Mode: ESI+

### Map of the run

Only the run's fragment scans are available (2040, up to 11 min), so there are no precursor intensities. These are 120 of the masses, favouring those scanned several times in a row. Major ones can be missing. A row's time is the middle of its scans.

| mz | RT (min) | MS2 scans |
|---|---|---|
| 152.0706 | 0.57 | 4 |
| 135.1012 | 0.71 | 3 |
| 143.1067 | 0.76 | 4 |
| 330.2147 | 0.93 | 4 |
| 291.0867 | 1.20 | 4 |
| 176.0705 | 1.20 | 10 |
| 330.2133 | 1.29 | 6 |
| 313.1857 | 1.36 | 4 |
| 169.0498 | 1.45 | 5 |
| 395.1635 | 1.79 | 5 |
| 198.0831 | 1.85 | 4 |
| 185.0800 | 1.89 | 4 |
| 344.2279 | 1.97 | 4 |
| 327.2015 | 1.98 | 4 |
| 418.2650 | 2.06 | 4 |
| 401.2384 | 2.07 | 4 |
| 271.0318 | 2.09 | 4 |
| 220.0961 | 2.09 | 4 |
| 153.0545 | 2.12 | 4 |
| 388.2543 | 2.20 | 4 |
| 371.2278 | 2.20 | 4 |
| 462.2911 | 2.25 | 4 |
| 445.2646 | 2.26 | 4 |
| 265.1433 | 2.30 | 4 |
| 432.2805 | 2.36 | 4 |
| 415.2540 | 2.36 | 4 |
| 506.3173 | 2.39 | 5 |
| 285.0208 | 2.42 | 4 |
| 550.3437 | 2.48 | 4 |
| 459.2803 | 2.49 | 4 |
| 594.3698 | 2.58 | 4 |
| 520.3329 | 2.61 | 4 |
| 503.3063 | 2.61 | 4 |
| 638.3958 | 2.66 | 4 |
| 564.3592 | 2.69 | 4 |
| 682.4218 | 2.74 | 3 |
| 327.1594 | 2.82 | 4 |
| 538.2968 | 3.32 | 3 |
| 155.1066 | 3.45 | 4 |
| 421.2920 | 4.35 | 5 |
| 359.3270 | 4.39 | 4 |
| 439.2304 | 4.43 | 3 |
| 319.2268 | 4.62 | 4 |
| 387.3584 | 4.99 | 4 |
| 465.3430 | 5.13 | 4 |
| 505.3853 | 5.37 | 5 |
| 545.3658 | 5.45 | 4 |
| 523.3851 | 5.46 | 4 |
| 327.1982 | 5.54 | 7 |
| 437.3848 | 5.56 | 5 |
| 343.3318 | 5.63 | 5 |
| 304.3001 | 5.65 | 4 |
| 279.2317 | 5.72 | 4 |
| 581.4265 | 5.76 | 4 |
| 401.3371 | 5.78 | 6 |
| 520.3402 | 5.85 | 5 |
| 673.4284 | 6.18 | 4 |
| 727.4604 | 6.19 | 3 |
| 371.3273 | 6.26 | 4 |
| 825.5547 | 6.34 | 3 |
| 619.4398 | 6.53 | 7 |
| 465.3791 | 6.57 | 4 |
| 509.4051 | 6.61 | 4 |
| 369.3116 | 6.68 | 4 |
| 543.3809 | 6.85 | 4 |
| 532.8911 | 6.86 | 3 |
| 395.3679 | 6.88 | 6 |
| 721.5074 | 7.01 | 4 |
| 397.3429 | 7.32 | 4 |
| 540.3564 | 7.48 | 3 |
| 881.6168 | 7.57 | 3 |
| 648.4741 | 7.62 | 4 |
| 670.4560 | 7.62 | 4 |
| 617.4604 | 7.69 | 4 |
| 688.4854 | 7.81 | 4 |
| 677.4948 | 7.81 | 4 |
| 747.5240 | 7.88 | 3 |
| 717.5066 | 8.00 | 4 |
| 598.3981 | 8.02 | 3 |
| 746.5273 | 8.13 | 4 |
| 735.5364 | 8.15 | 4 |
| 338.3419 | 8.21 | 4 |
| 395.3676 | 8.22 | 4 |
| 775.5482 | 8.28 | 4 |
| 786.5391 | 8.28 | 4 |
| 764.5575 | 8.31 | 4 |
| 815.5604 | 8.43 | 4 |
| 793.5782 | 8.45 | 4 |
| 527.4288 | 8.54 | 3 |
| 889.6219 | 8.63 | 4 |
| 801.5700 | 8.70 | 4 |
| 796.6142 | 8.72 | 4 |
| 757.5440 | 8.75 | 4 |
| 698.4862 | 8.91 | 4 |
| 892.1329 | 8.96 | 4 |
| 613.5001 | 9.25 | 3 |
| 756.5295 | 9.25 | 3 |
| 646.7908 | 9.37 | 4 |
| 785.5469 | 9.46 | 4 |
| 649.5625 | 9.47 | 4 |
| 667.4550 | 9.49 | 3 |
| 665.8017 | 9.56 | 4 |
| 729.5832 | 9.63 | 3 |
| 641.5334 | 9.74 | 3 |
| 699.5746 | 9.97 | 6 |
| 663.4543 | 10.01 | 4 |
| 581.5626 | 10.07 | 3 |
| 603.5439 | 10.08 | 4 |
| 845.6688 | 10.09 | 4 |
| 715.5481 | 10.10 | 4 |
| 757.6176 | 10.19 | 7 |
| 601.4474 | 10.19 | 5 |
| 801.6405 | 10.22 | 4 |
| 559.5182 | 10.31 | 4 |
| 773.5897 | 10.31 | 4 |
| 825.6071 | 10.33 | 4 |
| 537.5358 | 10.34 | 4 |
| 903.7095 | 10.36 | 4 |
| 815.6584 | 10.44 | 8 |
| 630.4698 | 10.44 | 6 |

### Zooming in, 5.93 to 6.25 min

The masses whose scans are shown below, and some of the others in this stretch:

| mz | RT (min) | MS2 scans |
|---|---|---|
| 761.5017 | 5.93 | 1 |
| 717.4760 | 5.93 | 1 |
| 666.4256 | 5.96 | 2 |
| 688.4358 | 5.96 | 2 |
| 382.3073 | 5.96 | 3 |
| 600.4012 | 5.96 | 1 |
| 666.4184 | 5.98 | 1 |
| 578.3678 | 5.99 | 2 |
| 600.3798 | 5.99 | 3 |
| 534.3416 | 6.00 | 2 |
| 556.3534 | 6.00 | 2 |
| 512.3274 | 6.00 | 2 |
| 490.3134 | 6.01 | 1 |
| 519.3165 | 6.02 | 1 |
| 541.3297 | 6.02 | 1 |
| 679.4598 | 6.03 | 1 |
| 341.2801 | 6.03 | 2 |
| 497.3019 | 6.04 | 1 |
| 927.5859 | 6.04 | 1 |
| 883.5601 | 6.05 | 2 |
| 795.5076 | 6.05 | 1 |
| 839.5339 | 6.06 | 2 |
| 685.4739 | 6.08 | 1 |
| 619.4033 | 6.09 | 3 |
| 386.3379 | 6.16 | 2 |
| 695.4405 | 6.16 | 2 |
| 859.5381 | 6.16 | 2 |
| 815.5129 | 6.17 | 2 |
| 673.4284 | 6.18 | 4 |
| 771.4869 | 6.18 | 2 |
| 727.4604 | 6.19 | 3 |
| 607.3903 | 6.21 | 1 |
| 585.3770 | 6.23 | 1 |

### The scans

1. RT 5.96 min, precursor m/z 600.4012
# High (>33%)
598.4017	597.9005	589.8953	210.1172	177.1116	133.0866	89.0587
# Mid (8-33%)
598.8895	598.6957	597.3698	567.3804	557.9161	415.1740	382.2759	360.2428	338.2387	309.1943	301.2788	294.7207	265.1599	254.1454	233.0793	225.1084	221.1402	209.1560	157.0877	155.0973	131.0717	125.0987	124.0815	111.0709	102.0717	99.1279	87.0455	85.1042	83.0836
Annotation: Fragments with one fitting formula: 89.0587 C4H9O2+.

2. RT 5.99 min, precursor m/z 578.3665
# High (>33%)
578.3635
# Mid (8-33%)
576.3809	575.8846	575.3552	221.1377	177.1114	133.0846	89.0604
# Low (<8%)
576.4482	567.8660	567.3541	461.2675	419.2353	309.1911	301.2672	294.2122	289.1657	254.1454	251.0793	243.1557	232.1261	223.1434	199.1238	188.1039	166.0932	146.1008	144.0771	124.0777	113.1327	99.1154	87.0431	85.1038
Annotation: Fragments with one fitting formula: 113.1327 C8H17+, 89.0604 C4H9O2+, 87.0431 C4H7O2+.

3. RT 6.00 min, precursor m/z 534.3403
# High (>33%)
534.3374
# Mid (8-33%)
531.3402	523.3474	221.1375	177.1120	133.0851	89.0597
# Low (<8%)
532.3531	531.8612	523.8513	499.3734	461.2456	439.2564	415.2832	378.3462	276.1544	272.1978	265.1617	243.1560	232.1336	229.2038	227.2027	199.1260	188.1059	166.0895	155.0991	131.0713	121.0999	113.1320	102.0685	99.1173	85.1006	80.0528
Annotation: Fragments with one fitting formula: 113.1320 C8H17+, 99.1173 C7H15+, 89.0597 C4H9O2+, 85.1006 C6H13+.

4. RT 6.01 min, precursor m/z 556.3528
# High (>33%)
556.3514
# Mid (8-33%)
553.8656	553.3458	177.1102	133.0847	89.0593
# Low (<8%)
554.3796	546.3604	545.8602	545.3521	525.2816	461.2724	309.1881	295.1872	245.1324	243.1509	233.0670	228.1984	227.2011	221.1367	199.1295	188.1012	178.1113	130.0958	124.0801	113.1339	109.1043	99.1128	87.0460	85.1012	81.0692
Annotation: Fragments with one fitting formula: 89.0593 C4H9O2+, 85.1012 C6H13+, 81.0692 C6H9+.

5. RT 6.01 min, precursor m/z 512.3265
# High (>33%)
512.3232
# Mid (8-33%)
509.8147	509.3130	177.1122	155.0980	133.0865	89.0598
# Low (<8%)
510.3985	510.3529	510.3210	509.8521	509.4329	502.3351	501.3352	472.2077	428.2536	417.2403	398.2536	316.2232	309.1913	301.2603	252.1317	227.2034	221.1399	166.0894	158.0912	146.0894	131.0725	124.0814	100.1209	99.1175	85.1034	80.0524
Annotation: Fragments with one fitting formula: 99.1175 C7H15+, 89.0598 C4H9O2+.

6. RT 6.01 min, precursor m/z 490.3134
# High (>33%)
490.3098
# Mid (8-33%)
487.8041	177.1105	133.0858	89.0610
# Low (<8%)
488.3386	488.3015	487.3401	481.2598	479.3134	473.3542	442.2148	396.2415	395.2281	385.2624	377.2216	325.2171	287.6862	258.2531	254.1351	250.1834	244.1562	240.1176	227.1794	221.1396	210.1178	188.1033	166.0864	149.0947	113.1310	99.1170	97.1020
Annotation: Fragments with one fitting formula: 99.1170 C7H15+, 97.1020 C7H13+.

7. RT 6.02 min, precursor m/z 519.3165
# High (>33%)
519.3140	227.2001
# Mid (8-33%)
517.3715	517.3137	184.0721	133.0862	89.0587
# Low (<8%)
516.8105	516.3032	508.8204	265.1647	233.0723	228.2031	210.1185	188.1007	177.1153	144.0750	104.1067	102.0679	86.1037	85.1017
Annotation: Fragments with one fitting formula: 89.0587 C4H9O2+.

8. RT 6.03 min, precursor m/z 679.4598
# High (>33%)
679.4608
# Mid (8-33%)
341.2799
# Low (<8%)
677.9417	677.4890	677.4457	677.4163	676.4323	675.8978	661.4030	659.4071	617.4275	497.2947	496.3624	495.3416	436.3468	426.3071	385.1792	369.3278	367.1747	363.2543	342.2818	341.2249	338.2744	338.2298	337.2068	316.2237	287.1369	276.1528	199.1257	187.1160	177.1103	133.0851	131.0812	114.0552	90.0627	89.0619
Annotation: Ion formula probably C33H68NaO12+. This ion alone may not settle the call.

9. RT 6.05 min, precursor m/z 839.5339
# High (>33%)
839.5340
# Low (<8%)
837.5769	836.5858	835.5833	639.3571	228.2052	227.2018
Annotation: Ion formula probably C40H80NaO16+.

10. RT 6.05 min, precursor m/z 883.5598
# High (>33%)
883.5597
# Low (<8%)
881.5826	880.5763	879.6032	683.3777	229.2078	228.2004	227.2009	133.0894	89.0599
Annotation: Ion formula probably C42H84NaO17+. This ion alone may not settle the call.

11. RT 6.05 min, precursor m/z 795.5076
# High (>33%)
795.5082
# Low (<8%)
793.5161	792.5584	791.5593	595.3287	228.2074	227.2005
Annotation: [M+Na]+ of C38H76O15; a weak lead is CCCCCCCCCCCC(=O)OCCOCCOCCOCCOCCOCCOCCOCCOCCOCCOCCOCCOCCO or something close to it. This ion alone may not settle the call. Confidence 0.63.
Annotated peaks: 227.2005 = C14H27O2+ | 595.3287 = C26H52NaO13+ | 795.5082 = C38H76NaO15+ (precursor)

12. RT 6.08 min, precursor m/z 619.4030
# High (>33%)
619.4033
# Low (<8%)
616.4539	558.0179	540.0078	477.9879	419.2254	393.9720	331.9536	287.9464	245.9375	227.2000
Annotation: Ion formula probably C30H60NaO11+.

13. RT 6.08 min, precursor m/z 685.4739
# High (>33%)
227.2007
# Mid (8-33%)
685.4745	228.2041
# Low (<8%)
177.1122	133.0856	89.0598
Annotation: Likely CCCCCCCCCCCC(=O)OCCOCCOCCOCCOCCOCCOCCOCCOCCOCCOCCO or a close isomer (C34H68O13, [M+H]+). Confidence 0.74.
Annotated peaks: 89.0598 = C4H9O2+ | 227.2007 = C14H27O2+ | 685.4745 = C34H69O13+ (precursor)

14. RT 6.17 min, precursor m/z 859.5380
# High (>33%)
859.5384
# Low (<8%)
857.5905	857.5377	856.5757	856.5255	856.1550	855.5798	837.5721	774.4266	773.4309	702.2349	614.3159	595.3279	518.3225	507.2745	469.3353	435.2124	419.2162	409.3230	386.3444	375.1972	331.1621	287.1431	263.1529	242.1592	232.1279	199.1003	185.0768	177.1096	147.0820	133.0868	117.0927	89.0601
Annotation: Ion formula probably C43H80NaO15+. This scan alone may not settle the call.

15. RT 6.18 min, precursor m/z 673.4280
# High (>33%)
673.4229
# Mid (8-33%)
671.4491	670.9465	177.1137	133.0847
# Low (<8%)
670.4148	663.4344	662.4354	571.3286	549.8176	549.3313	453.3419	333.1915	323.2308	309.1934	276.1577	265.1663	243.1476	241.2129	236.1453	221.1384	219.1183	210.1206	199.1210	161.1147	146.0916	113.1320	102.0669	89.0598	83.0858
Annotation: Fragments with one fitting formula: 146.0916 C5H12N3O2+, 113.1320 C8H17+, 89.0598 C4H9O2+, 83.0858 C6H11+.

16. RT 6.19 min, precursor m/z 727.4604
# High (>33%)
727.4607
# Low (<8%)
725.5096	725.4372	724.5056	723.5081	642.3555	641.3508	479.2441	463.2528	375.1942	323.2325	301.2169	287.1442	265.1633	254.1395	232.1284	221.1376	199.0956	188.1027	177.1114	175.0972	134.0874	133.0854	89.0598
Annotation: Ion formula probably C39H67O12+. This scan alone may not settle the call. Confidence 0.81.
Annotated peaks: 89.0598 = C4H9O2+ | 175.0972 = C8H15O4+ | 199.0956 = C10H15O4+ | 221.1376 = C10H21O5+ | 265.1633 = C12H25O6+ | 287.1442 = C21H19O+ | 301.2169 = C20H29O2+ | 375.1942 = C25H27O3+ | 463.2528 = C22H39O10+ | 641.3508 = C33H53O12+ loss of C6H14 | 727.4607 = C39H67O12+ (precursor)

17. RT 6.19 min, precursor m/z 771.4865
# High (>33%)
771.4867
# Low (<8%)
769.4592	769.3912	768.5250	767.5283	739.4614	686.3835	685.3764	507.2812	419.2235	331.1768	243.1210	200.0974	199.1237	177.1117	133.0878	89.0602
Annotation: Ion formula probably C41H71O13+. This scan alone may not settle the call. Confidence 0.80.
Annotated peaks: 89.0602 = C4H9O2+ | 243.1210 = C12H19O5+ | 331.1768 = C16H27O7+ | 419.2235 = C27H31O4+ | 507.2812 = C24H43O11+ | 685.3764 = C35H57O13+ loss of C6H14 | 686.3835 = C35H58O13+• | 739.4614 = C40H67O12+ loss of CH4O | 771.4867 = C41H71O13+ (precursor)

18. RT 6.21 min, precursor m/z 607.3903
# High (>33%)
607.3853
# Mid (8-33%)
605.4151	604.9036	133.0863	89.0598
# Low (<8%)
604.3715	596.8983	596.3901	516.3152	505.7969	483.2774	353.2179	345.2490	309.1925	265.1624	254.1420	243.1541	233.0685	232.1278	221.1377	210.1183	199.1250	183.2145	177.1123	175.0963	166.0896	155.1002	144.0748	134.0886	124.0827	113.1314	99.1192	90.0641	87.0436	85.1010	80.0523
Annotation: Fragments with one fitting formula: 113.1314 C8H17+, 89.0598 C4H9O2+, 87.0436 C4H7O2+, 85.1010 C6H13+.

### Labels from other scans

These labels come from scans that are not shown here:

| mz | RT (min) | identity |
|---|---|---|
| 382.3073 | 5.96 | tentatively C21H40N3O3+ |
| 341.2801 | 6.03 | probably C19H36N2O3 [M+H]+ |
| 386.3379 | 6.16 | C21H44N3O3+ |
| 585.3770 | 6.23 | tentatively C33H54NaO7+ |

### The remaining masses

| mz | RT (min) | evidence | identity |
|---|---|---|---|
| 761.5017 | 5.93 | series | probably a PEG-type polymer or detergent, one of a series 44.026 Da apart in neutral mass |
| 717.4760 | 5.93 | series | probably a PEG-type polymer or detergent, one of a series 44.026 Da apart in neutral mass |
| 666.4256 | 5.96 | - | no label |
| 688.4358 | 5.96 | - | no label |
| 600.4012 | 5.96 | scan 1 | no label |
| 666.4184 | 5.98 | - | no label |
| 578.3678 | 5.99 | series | probably a PEG-type polymer or detergent, one of a series 44.026 Da apart in neutral mass |
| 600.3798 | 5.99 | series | probably a PEG-type polymer or detergent, one of a series 44.026 Da apart in neutral mass |
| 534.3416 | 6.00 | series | probably a PEG-type polymer or detergent, one of a series 44.026 Da apart in neutral mass |
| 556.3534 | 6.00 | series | probably a PEG-type polymer or detergent, one of a series 44.026 Da apart in neutral mass |
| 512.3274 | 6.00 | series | probably a PEG-type polymer or detergent, one of a series 44.026 Da apart in neutral mass |
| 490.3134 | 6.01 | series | probably a PEG-type polymer or detergent, one of a series 44.026 Da apart in neutral mass |
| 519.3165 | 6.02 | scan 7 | no label |
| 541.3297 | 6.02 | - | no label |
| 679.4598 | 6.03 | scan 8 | tentatively C33H68NaO12+ |
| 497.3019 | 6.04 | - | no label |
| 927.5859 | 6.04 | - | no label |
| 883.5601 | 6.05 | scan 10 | tentatively C42H84NaO17+ |
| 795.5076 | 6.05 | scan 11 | tentatively CCCCCCCCCCCC(=O)OCCOCCOCCOCCOCCOCCOCCOCCOCCOCCOCCOCCOCCO or an isomer, C38H76O15 [M+Na]+, usually a lab contaminant |
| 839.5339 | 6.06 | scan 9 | tentatively C40H80NaO16+ |
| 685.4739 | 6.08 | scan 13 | likely CCCCCCCCCCCC(=O)OCCOCCOCCOCCOCCOCCOCCOCCOCCOCCOCCO or an isomer, C34H68O13 [M+H]+, usually a lab contaminant |
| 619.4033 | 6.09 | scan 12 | tentatively C30H60NaO11+ |
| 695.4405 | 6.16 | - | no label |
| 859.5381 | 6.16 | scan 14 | tentatively C43H80NaO15+ |
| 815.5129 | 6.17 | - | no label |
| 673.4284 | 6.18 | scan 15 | no label |
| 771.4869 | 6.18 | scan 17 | tentatively C41H71O13+ |
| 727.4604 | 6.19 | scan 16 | tentatively C39H67O12+ |
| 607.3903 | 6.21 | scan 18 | no label |